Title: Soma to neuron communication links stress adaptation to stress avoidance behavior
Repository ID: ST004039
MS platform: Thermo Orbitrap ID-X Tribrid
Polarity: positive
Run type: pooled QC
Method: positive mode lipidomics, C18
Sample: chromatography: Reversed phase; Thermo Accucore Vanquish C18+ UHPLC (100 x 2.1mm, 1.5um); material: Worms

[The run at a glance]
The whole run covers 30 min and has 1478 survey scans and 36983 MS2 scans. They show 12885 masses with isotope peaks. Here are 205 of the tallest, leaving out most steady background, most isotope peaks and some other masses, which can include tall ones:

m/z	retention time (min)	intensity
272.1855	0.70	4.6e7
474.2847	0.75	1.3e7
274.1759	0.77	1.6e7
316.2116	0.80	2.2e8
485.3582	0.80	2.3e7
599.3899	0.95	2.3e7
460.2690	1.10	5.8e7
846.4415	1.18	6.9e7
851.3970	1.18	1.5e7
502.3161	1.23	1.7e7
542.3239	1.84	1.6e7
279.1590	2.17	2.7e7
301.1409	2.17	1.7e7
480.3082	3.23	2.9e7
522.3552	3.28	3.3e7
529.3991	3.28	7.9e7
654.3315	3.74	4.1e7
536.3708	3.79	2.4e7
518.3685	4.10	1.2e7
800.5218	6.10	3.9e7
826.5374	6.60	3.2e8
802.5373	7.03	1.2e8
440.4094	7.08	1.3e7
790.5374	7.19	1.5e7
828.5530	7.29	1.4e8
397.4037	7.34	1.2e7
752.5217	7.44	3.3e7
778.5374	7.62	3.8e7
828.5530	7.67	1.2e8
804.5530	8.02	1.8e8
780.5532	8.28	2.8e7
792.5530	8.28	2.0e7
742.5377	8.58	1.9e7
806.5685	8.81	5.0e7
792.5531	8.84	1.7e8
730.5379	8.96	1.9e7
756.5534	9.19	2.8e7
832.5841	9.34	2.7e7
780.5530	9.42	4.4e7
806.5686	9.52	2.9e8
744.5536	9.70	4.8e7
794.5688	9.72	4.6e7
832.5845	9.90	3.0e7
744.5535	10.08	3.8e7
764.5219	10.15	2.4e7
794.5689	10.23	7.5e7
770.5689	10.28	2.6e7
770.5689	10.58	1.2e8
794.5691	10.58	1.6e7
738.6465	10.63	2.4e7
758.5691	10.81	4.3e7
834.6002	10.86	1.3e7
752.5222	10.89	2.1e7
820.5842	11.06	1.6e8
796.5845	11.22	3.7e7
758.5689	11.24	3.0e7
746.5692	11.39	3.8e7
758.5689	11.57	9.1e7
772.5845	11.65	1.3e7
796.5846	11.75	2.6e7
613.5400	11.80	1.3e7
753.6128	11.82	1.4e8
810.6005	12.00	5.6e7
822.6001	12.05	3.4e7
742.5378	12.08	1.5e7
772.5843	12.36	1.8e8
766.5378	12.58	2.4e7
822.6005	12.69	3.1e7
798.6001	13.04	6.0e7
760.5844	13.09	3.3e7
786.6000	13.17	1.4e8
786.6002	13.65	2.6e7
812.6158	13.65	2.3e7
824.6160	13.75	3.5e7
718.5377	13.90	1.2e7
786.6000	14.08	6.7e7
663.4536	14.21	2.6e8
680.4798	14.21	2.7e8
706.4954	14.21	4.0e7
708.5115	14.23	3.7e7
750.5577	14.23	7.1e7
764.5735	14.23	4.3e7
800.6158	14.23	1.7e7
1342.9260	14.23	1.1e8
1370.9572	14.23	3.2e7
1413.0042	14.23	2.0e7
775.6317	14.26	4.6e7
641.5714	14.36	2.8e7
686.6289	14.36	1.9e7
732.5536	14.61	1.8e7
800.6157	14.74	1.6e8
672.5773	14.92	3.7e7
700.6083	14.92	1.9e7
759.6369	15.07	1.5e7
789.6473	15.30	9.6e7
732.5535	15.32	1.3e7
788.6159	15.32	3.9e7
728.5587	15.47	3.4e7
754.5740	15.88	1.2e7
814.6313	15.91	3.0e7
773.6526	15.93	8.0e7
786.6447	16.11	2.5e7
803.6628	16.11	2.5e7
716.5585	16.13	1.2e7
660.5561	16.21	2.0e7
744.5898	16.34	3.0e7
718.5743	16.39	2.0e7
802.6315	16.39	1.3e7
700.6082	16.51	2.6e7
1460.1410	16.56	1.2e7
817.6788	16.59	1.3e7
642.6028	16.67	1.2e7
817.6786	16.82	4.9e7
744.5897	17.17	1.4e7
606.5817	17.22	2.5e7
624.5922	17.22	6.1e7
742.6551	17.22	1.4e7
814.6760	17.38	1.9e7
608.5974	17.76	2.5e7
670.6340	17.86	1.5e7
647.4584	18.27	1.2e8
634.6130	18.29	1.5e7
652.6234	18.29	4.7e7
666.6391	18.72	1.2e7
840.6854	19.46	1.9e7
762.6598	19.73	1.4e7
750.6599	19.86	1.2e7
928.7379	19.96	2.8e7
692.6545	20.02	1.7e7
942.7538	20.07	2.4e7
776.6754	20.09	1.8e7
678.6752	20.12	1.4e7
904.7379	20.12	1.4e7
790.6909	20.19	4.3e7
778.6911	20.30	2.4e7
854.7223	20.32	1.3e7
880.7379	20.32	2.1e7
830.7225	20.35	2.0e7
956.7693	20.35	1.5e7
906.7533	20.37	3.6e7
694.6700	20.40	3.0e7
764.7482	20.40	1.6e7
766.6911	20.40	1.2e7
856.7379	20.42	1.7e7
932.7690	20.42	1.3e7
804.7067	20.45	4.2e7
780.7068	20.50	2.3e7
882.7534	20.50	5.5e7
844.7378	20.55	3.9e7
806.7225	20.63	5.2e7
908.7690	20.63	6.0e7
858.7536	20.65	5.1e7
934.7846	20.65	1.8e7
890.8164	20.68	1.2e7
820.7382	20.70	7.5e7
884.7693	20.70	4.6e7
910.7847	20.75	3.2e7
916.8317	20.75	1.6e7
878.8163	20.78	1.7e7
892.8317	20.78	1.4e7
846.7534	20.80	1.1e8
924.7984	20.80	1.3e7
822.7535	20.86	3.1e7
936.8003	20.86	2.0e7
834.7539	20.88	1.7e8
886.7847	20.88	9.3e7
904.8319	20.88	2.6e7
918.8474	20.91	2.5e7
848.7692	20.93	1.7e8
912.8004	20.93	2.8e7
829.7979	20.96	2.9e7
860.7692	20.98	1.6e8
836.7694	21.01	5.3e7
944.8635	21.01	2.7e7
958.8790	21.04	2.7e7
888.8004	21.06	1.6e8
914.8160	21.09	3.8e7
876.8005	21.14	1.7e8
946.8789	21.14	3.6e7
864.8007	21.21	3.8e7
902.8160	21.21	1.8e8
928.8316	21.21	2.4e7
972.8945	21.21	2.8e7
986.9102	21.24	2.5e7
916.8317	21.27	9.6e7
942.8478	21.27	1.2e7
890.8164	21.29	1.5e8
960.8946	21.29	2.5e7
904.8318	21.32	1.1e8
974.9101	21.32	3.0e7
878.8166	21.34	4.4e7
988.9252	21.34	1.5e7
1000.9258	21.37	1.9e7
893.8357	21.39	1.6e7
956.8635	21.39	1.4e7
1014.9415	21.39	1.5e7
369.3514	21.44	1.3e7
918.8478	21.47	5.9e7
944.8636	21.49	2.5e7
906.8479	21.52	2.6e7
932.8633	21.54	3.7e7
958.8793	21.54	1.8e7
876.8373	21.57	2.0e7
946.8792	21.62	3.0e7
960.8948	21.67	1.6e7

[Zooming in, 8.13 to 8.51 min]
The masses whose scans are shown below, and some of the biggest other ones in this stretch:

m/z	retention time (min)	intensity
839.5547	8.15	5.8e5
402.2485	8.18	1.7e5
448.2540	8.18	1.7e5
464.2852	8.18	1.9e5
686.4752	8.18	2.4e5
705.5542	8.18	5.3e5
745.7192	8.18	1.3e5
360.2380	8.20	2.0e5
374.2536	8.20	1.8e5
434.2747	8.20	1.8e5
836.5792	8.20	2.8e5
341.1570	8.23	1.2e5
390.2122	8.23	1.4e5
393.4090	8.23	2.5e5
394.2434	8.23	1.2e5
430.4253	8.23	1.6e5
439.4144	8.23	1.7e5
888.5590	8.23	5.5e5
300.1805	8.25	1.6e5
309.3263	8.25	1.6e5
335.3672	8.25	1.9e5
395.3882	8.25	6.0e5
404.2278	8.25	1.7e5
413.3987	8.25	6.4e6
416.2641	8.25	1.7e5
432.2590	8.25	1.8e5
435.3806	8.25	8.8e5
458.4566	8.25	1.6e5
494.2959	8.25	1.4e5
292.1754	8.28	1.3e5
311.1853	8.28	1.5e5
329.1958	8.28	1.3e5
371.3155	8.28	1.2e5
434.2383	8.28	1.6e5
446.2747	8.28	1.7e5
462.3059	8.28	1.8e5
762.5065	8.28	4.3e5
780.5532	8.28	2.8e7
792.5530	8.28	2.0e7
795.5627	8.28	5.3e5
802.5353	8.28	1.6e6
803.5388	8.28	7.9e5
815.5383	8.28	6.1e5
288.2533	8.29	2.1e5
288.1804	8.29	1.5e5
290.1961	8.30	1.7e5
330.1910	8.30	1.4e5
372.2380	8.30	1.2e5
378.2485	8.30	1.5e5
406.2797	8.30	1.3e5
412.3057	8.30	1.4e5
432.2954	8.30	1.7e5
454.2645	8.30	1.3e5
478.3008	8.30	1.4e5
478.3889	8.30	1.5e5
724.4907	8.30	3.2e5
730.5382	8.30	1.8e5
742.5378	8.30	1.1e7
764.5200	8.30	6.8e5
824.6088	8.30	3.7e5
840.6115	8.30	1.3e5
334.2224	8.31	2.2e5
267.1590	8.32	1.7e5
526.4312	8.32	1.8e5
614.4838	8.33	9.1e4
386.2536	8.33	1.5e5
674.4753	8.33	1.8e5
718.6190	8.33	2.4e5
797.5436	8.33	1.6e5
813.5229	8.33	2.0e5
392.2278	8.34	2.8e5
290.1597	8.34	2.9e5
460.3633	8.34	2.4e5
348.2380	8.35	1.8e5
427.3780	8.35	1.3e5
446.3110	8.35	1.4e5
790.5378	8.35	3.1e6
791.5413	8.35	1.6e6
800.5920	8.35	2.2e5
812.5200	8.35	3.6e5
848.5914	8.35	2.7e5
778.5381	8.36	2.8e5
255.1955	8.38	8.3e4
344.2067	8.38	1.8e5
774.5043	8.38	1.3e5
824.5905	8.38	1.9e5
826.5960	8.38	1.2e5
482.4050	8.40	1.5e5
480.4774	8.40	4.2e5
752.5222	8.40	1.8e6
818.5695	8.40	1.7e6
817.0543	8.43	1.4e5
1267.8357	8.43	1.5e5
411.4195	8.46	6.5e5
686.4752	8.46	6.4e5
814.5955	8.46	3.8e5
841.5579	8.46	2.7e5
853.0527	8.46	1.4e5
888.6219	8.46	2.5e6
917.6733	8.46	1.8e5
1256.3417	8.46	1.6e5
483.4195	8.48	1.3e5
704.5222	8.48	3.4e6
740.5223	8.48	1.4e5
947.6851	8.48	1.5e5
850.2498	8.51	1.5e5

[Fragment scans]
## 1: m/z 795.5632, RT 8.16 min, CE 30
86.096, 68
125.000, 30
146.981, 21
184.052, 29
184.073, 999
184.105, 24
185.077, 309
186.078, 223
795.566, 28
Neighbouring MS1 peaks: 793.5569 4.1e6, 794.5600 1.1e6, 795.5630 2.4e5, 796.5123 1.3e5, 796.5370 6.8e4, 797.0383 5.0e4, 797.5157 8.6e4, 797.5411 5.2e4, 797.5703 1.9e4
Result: Tentatively the lipid PC 36:6 (C44H76NO8P, [M+NH4]+). Another ion of the same compound would help confirm this.
Peak formulas, by exact mass: 795.566 = C44H80N2O8P+ precursor | 184.073 = C5H15NO4P+ | 86.096 = C5H12N+

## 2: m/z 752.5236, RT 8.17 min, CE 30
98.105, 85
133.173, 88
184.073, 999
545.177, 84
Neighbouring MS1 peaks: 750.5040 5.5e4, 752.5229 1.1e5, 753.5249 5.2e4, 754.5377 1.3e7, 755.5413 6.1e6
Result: Ion formula C42H75NO8P+; adduct and structure open. A better scan would help confirm this.
Peak formulas, by exact mass: 184.073 = C5H15NO4P+

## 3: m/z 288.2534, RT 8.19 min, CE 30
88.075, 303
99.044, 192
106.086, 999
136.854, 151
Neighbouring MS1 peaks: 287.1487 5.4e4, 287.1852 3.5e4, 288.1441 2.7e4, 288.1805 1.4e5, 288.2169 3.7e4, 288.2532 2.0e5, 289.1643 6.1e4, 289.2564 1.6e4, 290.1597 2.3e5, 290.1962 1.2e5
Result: Tentatively Lauryl diethanolamide, CCCCCCCCCCCC(=O)N(CCO)CCO or a related isomer (C16H33NO3, [M+H]+). The spectrum may be mixed.
Peak formulas, by exact mass: 106.086 = C4H12NO2+ | 99.044 = C5H7O2+ | 88.075 = C4H10NO+
Possible structures for C16H33NO3 [M+H]+ (probability): Lauryl diethanolamide, CCCCCCCCCCCC(=O)N(CCO)CCO (32%) | not listed (68%)

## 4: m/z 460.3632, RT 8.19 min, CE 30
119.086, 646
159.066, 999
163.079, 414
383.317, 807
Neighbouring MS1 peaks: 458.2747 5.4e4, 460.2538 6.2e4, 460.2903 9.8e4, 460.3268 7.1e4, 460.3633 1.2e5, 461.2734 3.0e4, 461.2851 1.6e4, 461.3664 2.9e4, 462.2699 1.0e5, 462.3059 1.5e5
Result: Best ion formula, uncertain: C25H50NO6+. The spectrum may be mixed.
Peak formulas, by exact mass: 159.066 = C7H11O4+ | 119.086 = C9H11+

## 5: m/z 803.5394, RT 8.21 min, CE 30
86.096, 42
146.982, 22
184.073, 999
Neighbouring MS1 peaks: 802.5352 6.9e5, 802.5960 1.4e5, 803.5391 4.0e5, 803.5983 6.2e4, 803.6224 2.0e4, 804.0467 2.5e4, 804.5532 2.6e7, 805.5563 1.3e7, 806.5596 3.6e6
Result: Ion formula C44H78NNaO8P+; adduct and structure open. Likely class: Glycerophospholipids. The selected precursor is its M+1 isotope peak.

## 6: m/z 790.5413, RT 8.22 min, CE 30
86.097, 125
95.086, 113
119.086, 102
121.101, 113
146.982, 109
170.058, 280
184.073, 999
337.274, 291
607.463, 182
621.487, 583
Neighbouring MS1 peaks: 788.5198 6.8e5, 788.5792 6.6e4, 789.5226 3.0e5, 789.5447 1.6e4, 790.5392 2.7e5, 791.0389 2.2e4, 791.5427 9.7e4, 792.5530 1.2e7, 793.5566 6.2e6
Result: C45H77NO8P+; most likely C45H76NO8P as [M+H]+. No structure assigned.
Peak formulas, by exact mass: 621.487 = C41H65O4+ | 337.274 = C21H37O3+ | 184.073 = C5H15NO4P+ | 170.058 = C4H13NO4P+ | 121.101 = C9H13+ | 119.086 = C9H11+ | 95.086 = C7H11+ | 86.097 = C5H12N+
Possible structures for C45H76NO8P [M+H]+ (probability): CCC=CCC=CCC=CCC=CCC=CCCCC(=O)OC(COC(=O)CCCCCCCC=CCC=CCCCCC)COP(=O)(O)OCCN(C)C (22%) | CCC=CCC=CCC=CCC=CCC=CCCCC(=O)OCC(COP(=O)(O)OCCN(C)C)OC(=O)CCCCCCCC=CCC=CCCCCC (17%) | not listed (61%)

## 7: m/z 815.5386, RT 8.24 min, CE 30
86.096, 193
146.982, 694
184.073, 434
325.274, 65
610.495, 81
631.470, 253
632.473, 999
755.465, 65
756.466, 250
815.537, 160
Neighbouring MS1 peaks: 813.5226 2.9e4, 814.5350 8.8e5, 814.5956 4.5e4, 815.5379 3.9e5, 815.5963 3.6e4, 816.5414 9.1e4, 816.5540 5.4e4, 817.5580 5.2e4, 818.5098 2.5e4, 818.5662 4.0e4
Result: Best ion formula, uncertain: C45H78NNaO8P+.

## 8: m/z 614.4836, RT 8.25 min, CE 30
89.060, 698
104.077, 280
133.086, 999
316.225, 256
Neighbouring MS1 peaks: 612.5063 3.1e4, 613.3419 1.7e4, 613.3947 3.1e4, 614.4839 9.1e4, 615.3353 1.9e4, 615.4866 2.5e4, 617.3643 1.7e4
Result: C31H68NO10+; most likely C31H64O10 as [M+NH4]+. No structure assigned.
Peak formulas, by exact mass: 133.086 = C6H13O3+ | 89.060 = C4H9O2+
Possible structures for C31H64O10 [M+NH4]+ (probability): CCCCCCCCCCCCCOCCOCCOCCOCCOCCOCCOCCOCCOCCO (18%) | not listed (82%)

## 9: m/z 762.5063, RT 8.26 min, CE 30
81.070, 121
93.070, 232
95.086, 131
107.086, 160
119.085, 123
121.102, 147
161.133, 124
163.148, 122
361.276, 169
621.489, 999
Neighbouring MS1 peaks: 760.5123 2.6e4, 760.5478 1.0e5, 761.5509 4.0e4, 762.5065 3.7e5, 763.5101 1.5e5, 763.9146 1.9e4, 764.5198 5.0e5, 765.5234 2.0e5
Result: Ion formula C43H73NO8P+; adduct and structure open.
Peak formulas, by exact mass: 361.276 = C26H35N+• | 163.148 = C12H19+ | 161.133 = C12H17+ | 121.102 = C9H13+ | 119.085 = C9H11+ | 107.086 = C8H11+ | 95.086 = C7H11+ | 93.070 = C7H9+ | 81.070 = C6H9+

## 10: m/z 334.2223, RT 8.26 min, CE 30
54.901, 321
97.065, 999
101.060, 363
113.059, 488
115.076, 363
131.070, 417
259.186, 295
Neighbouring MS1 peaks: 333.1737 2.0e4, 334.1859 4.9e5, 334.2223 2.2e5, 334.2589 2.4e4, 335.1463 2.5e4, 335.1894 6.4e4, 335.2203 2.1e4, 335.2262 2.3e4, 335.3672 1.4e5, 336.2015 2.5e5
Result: Ion formula C16H32NO6+; adduct and structure open.
Peak formulas, by exact mass: 131.070 = C6H11O3+ | 115.076 = C6H11O2+ | 113.059 = C6H9O2+ | 101.060 = C5H9O2+ | 97.065 = C6H9O+

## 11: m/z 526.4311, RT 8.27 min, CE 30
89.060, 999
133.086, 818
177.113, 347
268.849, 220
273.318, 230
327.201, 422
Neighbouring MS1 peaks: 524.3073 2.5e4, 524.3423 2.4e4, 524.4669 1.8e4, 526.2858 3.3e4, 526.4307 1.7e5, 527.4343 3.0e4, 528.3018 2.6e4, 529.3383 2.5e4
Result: C27H60NO8+; most likely C27H56O8 as [M+NH4]+. No structure assigned.
Peak formulas, by exact mass: 327.201 = C14H31O8+
Possible structures for C27H56O8 [M+NH4]+ (probability): CCCCCCCCCCCCCOCCOCCOCCOCCOCCOCCOCCO (19%) | CCCCCCCCCCCC(C)OCCOCCOCCOCCOCCOCCOCCO (in silico) (10%) | not listed (71%)

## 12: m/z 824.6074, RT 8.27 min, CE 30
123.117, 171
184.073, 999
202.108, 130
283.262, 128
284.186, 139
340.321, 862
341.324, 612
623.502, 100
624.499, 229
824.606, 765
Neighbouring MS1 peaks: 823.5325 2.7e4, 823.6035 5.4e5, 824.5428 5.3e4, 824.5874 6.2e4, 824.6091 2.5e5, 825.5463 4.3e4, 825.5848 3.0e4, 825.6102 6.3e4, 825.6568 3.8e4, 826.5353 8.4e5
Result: By mass alone: 123.117 C9H15+.

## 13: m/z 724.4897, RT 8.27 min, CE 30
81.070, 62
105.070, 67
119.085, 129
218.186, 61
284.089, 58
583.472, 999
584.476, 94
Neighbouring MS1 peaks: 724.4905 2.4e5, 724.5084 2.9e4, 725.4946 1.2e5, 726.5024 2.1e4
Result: Level 3: PE 35:5 | C40H70NO8P | [M+H]+. Sum composition; the individual chains are not resolved.
Peak formulas, by exact mass: 583.472 = C38H63O4+ | 284.089 = C9H19NO7P+ | 119.085 = C9H11+ | 105.070 = C8H9+ | 81.070 = C6H9+

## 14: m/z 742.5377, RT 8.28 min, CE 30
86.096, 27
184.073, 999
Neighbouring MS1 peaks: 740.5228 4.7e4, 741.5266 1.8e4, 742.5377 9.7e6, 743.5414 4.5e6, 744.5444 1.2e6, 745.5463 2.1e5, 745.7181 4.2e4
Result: C41H77NO8P+; most likely C41H76NO8P as [M+H]+. No structure assigned. Likely class: Glycerophospholipids.
Peak formulas, by exact mass: 184.073 = C5H15NO4P+

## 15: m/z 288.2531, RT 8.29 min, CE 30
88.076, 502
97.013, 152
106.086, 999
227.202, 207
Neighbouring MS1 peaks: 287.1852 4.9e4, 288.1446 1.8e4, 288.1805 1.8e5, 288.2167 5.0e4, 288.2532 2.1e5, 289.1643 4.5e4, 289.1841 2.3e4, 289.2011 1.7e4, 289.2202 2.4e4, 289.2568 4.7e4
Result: [M+H]+ of C16H33NO3: Lauryl diethanolamide, CCCCCCCCCCCC(=O)N(CCO)CCO, or an isomer much like it.
Peak formulas, by exact mass: 106.086 = C4H12NO2+ | 88.076 = C4H10NO+
Possible structures for C16H33NO3 [M+H]+ (probability): Lauryl diethanolamide, CCCCCCCCCCCC(=O)N(CCO)CCO (16%) | not listed (84%)

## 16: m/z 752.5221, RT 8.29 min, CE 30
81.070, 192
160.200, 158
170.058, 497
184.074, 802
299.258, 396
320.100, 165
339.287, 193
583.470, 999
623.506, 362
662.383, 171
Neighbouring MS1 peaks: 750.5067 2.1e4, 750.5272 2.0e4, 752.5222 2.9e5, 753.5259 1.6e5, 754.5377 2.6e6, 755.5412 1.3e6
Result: PC 34:5, C42H74NO8P, [M+H]+; phosphatidylcholine by its class-specific fragments. Sum composition; the individual chains are not resolved.
Peak formulas, by exact mass: 299.258 = C18H35O3+ | 184.074 = C5H15NO4P+ | 81.070 = C6H9+

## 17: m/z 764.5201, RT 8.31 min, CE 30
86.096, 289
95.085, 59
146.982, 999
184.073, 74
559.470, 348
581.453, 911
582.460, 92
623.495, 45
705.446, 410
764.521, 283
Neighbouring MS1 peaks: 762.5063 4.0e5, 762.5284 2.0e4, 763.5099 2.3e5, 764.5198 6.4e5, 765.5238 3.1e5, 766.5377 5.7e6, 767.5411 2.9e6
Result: C41H76NNaO8P+; most likely C41H76NO8P as [M+Na]+. No structure assigned.
Peak formulas, by exact mass: 764.521 = C41H76NNaO8P+ precursor | 705.446 = C38H67NaO8P+ | 582.460 = C32H66NNaO4P+ | 559.470 = C36H63O4+ | 146.982 = C2H5NaO4P+ | 95.085 = C7H11+ | 86.096 = C5H12N+

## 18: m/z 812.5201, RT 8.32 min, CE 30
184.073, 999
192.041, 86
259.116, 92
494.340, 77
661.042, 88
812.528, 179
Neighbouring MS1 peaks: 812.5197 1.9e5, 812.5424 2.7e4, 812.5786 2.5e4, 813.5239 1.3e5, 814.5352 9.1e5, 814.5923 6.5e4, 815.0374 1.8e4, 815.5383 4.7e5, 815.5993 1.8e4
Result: Comes out with scan 6, and the two masses fit one molecule, C45H76NO8P, as [M+H]+ there and [M+Na]+ here. The ion is then C45H76NNaO8P+.

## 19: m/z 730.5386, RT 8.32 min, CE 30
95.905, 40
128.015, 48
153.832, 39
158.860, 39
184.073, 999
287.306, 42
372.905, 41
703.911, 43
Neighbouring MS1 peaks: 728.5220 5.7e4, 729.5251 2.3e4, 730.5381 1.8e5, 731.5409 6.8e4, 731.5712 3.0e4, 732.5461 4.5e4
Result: [M+H]+ of PC 32:2, C40H76NO8P (rule-based lipid annotation). Sum composition; the individual chains are not resolved.
Peak formulas, by exact mass: 184.073 = C5H15NO4P+

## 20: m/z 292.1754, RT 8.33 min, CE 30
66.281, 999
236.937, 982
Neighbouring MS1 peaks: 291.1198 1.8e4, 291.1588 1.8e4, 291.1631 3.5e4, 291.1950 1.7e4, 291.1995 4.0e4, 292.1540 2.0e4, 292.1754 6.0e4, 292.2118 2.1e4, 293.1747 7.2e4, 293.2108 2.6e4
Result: Best ion formula, uncertain: C13H26NO6+. Another ion of the same compound would help confirm this. Much of the strong signal is not assigned to this ion.

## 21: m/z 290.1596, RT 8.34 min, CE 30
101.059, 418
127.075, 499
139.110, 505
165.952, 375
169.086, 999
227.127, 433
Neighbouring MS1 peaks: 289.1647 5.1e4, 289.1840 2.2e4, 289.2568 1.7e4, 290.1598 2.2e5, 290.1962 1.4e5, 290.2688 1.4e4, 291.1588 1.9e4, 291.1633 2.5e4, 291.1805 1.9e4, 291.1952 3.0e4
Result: Ion formula C13H24NO6+; adduct and structure open.
Peak formulas, by exact mass: 227.127 = C12H19O4+ | 169.086 = C9H13O3+ | 127.075 = C7H11O2+ | 101.059 = C5H9O2+

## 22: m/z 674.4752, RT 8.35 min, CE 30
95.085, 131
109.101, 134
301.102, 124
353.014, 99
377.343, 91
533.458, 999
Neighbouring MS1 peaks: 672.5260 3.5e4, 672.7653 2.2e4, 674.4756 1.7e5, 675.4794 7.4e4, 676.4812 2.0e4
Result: [M+H]+ of PE 31:2, C36H68NO8P (rule-based lipid annotation).
Peak formulas, by exact mass: 109.101 = C8H13+ | 95.085 = C7H11+

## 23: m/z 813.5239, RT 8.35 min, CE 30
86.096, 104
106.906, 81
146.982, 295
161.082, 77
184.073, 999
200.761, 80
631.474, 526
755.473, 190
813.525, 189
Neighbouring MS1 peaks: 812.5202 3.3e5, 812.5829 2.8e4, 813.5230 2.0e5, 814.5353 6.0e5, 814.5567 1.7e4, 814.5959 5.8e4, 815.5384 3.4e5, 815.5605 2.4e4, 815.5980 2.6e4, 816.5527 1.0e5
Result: By mass alone: 161.082 C8H9N4+, 86.096 C5H12N+.

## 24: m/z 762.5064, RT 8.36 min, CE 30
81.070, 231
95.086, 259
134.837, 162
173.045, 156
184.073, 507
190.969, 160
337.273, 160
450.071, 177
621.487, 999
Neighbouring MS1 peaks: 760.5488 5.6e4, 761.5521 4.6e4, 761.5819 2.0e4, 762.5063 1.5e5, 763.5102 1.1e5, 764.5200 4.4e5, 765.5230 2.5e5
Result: Ion formula C43H73NO8P+; adduct and structure open.
Peak formulas, by exact mass: 621.487 = C41H65O4+ | 337.273 = C21H37O3+ | 184.073 = C5H15NO4P+ | 173.045 = C7H9O5+ | 95.086 = C7H11+ | 81.070 = C6H9+

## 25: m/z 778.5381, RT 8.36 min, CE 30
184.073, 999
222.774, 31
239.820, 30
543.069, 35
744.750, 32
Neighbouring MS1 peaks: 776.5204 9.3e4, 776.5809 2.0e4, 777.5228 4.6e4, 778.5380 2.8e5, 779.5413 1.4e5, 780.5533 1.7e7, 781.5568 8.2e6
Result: Level 3: PC 36:6 | C44H76NO8P | [M+H]+. Only the total of carbons and double bonds is known.
Peak formulas, by exact mass: 184.073 = C5H15NO4P+

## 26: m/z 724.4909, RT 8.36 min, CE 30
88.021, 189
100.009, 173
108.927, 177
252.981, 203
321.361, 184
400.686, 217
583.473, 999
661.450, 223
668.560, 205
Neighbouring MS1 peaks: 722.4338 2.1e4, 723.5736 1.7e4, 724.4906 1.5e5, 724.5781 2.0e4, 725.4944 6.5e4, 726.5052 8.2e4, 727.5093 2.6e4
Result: [M+H]+ of PE 35:5, C40H70NO8P (rule-based lipid annotation).

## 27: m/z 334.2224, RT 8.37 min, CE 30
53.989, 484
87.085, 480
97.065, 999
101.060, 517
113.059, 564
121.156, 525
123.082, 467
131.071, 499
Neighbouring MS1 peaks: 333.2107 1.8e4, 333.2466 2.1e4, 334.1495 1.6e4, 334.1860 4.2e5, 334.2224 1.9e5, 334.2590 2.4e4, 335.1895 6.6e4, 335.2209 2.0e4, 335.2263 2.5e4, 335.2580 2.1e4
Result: Ion formula C16H32NO6+; adduct and structure open.
Peak formulas, by exact mass: 131.071 = C6H11O3+ | 113.059 = C6H9O2+ | 101.060 = C5H9O2+ | 97.065 = C6H9O+

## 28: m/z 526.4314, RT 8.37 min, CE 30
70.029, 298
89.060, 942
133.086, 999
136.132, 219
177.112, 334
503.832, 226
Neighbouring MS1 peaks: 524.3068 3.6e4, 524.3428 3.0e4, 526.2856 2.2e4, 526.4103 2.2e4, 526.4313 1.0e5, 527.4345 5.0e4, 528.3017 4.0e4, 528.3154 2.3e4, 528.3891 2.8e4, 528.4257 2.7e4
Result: Ion formula C27H60NO8+; adduct and structure open.

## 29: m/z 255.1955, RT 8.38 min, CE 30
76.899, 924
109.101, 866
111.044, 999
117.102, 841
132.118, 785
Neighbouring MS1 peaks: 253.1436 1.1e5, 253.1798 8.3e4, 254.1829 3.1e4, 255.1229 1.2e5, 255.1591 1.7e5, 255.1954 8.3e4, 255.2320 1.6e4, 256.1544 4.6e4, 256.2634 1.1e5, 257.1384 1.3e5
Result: Best ion formula, uncertain: C15H27O3+. Much of the strong signal is not assigned to this ion. The spectrum may be mixed.

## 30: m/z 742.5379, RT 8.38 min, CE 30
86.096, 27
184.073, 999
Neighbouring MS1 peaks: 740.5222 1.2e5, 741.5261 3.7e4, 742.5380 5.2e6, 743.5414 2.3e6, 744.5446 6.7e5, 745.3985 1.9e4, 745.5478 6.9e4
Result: C41H77NO8P+; most likely C41H76NO8P as [M+H]+. No structure assigned.
Peak formulas, by exact mass: 184.073 = C5H15NO4P+

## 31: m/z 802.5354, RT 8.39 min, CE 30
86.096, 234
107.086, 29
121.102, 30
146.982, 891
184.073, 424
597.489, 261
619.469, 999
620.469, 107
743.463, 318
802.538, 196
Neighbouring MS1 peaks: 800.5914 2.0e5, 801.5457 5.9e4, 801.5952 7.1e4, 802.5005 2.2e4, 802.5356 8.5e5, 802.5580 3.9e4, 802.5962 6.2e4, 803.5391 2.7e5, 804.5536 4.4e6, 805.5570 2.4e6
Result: C44H78NNaO8P+; most likely C44H78NO8P as [M+Na]+. No structure assigned.
Peak formulas, by exact mass: 802.538 = C44H78NNaO8P+ precursor | 743.463 = C41H69NaO8P+ | 597.489 = C42H63NO+• | 146.982 = C2H5NaO4P+ | 86.096 = C5H12N+

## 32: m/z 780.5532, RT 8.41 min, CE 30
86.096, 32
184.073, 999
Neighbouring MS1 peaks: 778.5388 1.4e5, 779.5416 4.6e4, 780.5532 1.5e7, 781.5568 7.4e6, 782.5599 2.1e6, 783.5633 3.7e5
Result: Elutes with scan 31, and together they fit one molecule, C44H78NO8P, as [M+Na]+ there and [M+H]+ here. The ion is then C44H79NO8P+.
Peak formulas, by exact mass: 184.073 = C5H15NO4P+

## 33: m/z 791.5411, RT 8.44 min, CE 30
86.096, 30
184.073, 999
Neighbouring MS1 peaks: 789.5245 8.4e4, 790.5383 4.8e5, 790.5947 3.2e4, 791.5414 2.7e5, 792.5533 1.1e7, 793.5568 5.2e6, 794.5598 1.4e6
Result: Tentatively CCC=CCC=CCC=CCCCCCCCC(=O)OCC(COP(=O)(O)OCCN(C)C)OC(=O)CCCC=CCC=CCC=CCC=CCCCCC or a related isomer (C45H76NO8P, [M+H]+). The selected precursor is its M+1 isotope peak.

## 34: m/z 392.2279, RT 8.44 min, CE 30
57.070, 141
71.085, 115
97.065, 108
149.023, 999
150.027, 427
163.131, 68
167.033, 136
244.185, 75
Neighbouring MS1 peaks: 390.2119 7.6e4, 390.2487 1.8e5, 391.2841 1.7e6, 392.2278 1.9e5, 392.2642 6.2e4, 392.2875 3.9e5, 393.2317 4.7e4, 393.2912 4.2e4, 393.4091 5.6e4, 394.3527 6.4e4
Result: Best ion formula, uncertain: C18H34NO8+. Another ion of the same compound would help confirm this. The spectrum may be mixed.
Peak formulas, by exact mass: 167.033 = C8H7O4+ | 149.023 = C8H5O3+ | 97.065 = C6H9O+ | 71.085 = C5H11+ | 57.070 = C4H9+

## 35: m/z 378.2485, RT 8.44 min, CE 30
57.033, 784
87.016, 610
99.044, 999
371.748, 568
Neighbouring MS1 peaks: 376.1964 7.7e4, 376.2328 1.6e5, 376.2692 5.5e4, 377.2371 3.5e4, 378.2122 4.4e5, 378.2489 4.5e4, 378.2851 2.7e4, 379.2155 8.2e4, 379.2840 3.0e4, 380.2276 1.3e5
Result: Best ion formula, uncertain: C18H36NO7+. The spectrum may be mixed.
Peak formulas, by exact mass: 99.044 = C5H7O2+ | 57.033 = C3H5O+

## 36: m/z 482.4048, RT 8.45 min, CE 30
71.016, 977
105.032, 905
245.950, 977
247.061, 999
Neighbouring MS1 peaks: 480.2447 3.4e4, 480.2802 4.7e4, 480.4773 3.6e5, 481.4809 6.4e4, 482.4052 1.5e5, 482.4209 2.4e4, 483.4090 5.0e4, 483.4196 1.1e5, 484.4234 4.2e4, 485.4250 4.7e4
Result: Ion formula C25H56NO7+; adduct and structure open. A better scan would help confirm this. Much of the strong signal is not assigned to this ion.

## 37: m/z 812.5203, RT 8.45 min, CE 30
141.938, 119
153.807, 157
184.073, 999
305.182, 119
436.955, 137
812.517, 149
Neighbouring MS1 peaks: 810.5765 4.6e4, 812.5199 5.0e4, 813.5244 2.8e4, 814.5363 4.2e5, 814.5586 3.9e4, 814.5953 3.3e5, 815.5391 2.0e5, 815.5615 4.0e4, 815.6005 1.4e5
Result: This mass peaks at the same time as that of scan 6, and the two masses fit one molecule, C45H76NO8P, as [M+H]+ there and [M+Na]+ here. So this ion is probably C45H76NNaO8P+.

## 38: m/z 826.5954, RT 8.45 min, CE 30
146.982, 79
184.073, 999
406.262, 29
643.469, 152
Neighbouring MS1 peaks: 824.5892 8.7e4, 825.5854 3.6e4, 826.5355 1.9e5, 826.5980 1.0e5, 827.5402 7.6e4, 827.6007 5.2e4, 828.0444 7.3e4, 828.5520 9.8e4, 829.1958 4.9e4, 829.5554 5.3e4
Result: C46H85NO9P+; most likely C46H84NO9P as [M+H]+. No structure assigned. The spectrum may be mixed.
Peak formulas, by exact mass: 643.469 = C36H68O7P+ | 184.073 = C5H15NO4P+

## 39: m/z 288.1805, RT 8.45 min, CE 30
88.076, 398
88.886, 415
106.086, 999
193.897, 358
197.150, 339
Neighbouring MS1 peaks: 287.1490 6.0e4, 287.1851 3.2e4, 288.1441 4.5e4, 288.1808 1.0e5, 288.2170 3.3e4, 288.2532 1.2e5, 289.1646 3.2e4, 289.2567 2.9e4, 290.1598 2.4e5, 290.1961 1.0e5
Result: Best ion formula, uncertain: C14H26NO5+. The spectrum may be mixed.
Peak formulas, by exact mass: 106.086 = C4H12NO2+ | 88.076 = C4H10NO+

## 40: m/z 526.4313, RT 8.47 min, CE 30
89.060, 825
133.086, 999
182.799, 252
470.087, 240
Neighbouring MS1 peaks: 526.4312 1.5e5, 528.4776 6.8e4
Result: C27H60NO8+; most likely C27H56O8 as [M+NH4]+. No structure assigned.

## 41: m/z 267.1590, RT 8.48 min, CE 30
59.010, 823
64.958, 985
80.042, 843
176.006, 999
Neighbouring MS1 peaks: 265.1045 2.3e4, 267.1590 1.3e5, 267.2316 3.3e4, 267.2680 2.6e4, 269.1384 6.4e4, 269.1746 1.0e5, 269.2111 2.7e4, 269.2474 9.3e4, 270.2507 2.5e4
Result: Best ion formula, uncertain: C15H23O4+. A better scan would help confirm this. Much of the strong signal is not assigned to this ion.

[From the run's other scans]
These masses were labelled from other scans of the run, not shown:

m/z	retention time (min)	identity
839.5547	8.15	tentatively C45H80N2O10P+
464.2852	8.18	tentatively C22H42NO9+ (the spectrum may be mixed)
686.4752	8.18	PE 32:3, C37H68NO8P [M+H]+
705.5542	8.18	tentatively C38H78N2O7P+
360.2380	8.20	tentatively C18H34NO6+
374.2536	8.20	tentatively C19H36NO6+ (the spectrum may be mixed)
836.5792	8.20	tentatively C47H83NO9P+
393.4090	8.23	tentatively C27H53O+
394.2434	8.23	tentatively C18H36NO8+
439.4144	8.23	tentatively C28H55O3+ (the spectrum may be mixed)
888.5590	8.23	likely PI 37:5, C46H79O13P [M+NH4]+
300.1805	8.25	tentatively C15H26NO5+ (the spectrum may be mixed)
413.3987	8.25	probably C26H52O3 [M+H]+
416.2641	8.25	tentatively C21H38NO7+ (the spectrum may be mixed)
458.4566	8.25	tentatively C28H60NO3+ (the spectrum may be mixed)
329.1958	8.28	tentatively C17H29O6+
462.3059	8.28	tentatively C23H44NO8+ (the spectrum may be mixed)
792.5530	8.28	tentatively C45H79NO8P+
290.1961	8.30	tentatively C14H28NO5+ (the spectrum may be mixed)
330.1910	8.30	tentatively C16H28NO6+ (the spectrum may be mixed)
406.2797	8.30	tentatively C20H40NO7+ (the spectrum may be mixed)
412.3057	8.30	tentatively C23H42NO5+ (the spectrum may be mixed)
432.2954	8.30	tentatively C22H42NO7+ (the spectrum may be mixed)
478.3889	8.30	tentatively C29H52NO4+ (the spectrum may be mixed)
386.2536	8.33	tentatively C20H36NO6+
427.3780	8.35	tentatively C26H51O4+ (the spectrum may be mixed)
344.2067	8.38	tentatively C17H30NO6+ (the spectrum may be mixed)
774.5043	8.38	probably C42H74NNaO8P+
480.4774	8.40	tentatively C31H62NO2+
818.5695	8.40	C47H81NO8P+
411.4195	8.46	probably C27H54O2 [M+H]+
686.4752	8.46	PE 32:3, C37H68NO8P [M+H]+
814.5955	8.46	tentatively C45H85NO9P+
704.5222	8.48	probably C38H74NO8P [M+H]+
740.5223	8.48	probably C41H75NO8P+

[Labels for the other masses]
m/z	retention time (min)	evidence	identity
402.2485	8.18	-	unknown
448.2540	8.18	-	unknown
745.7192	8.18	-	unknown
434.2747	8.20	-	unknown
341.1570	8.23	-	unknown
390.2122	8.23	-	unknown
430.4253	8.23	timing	probably [M+NH4]+ of the molecule that gives 413.3987 (C26H52O3)
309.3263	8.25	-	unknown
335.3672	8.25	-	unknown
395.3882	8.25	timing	probably [M+H-H2O]+ of the molecule that gives 413.3987 (C26H52O3)
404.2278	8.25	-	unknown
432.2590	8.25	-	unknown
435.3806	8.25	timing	probably [M+Na]+ of the molecule that gives 413.3987 (C26H52O3)
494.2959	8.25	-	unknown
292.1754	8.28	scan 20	tentatively C13H26NO6+ (the spectrum may be mixed)
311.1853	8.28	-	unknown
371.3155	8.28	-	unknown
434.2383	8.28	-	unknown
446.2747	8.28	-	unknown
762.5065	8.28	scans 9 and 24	C43H73NO8P+
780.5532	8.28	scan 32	probably C44H78NO8P [M+H]+
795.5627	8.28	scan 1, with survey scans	probably an isotope peak of 792.5530, and not the ion that its scan alone suggests
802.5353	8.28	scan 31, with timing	probably [M+Na]+ of the molecule that gives 780.5532 (C44H78NO8P)
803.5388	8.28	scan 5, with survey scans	probably an isotope peak of 802.5353
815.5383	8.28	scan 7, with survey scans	probably an isotope peak of 814.5353
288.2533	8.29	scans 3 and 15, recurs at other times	Lauryl diethanolamide or an isomer, C16H33NO3 [M+H]+, usually a lab contaminant (perhaps background, or a peak's tail)
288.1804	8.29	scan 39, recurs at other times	tentatively C14H26NO5+ (the spectrum may be mixed) (perhaps background, or a peak's tail)
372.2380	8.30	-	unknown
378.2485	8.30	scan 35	tentatively C18H36NO7+ (the spectrum may be mixed)
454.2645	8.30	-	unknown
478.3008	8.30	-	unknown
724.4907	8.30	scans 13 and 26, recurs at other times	PE 35:5, C40H70NO8P [M+H]+ (perhaps background, or a peak's tail)
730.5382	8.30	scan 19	PC 32:2, C40H76NO8P [M+H]+
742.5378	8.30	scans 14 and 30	probably C41H76NO8P [M+H]+
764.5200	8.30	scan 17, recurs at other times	probably C41H76NO8P [M+Na]+ (perhaps background, or a peak's tail)
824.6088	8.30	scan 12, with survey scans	probably an isotope peak of 823.6036
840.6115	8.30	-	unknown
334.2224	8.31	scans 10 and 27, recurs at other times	C16H32NO6+ (perhaps background, or a peak's tail)
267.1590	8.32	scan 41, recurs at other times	tentatively C15H23O4+ (the spectrum may be mixed) (perhaps background, or a peak's tail)
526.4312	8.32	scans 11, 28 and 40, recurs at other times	probably C27H56O8 [M+NH4]+ (perhaps background, or a peak's tail)
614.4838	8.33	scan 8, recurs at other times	probably C31H64O10 [M+NH4]+ (perhaps background, or a peak's tail)
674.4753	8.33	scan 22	PE 31:2, C36H68NO8P [M+H]+
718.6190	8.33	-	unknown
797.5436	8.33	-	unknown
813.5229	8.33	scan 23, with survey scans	probably an isotope peak of 812.5200
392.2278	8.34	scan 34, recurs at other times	tentatively C18H34NO8+ (the spectrum may be mixed) (perhaps background, or a peak's tail)
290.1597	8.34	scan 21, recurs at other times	C13H24NO6+ (perhaps background, or a peak's tail)
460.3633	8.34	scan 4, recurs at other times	tentatively C25H50NO6+ (the spectrum may be mixed) (perhaps background, or a peak's tail)
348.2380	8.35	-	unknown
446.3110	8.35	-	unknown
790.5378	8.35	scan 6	probably C45H76NO8P [M+H]+
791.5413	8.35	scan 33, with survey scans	probably an isotope peak of 790.5378
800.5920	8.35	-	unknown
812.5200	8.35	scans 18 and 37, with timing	probably [M+Na]+ of the molecule that gives 790.5378 (C45H76NO8P)
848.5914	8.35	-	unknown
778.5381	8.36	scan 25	PC 36:6, C44H76NO8P [M+H]+
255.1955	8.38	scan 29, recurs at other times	tentatively C15H27O3+ (the spectrum may be mixed) (perhaps background, or a peak's tail)
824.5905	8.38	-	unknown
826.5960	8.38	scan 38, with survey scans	probably an isotope peak of 824.5905, and not the ion that its scan alone suggests
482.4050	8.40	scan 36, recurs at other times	probably C25H56NO7+ (the spectrum may be mixed) (perhaps background, or a peak's tail)
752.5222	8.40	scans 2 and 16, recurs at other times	PC 34:5, C42H74NO8P [M+H]+ (perhaps background, or a peak's tail)
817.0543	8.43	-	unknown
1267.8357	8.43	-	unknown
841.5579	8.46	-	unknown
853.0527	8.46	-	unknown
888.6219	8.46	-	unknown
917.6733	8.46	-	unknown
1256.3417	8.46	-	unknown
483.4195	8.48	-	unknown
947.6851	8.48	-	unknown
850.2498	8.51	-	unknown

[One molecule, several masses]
- At 8.25 min, 4 masses probably come from one molecule, C26H52O3: 413.3987 [M+H]+, 435.3806 [M+Na]+, 430.4253 [M+NH4]+ and 395.3882 [M+H-H2O]+.
- At 8.28 min, 2 masses probably come from one molecule, C44H78NO8P: 780.5532 [M+H]+ and 802.5353 [M+Na]+.
- At 8.35 min, 2 masses probably come from one molecule, C45H76NO8P: 790.5378 [M+H]+ and 812.5200 [M+Na]+.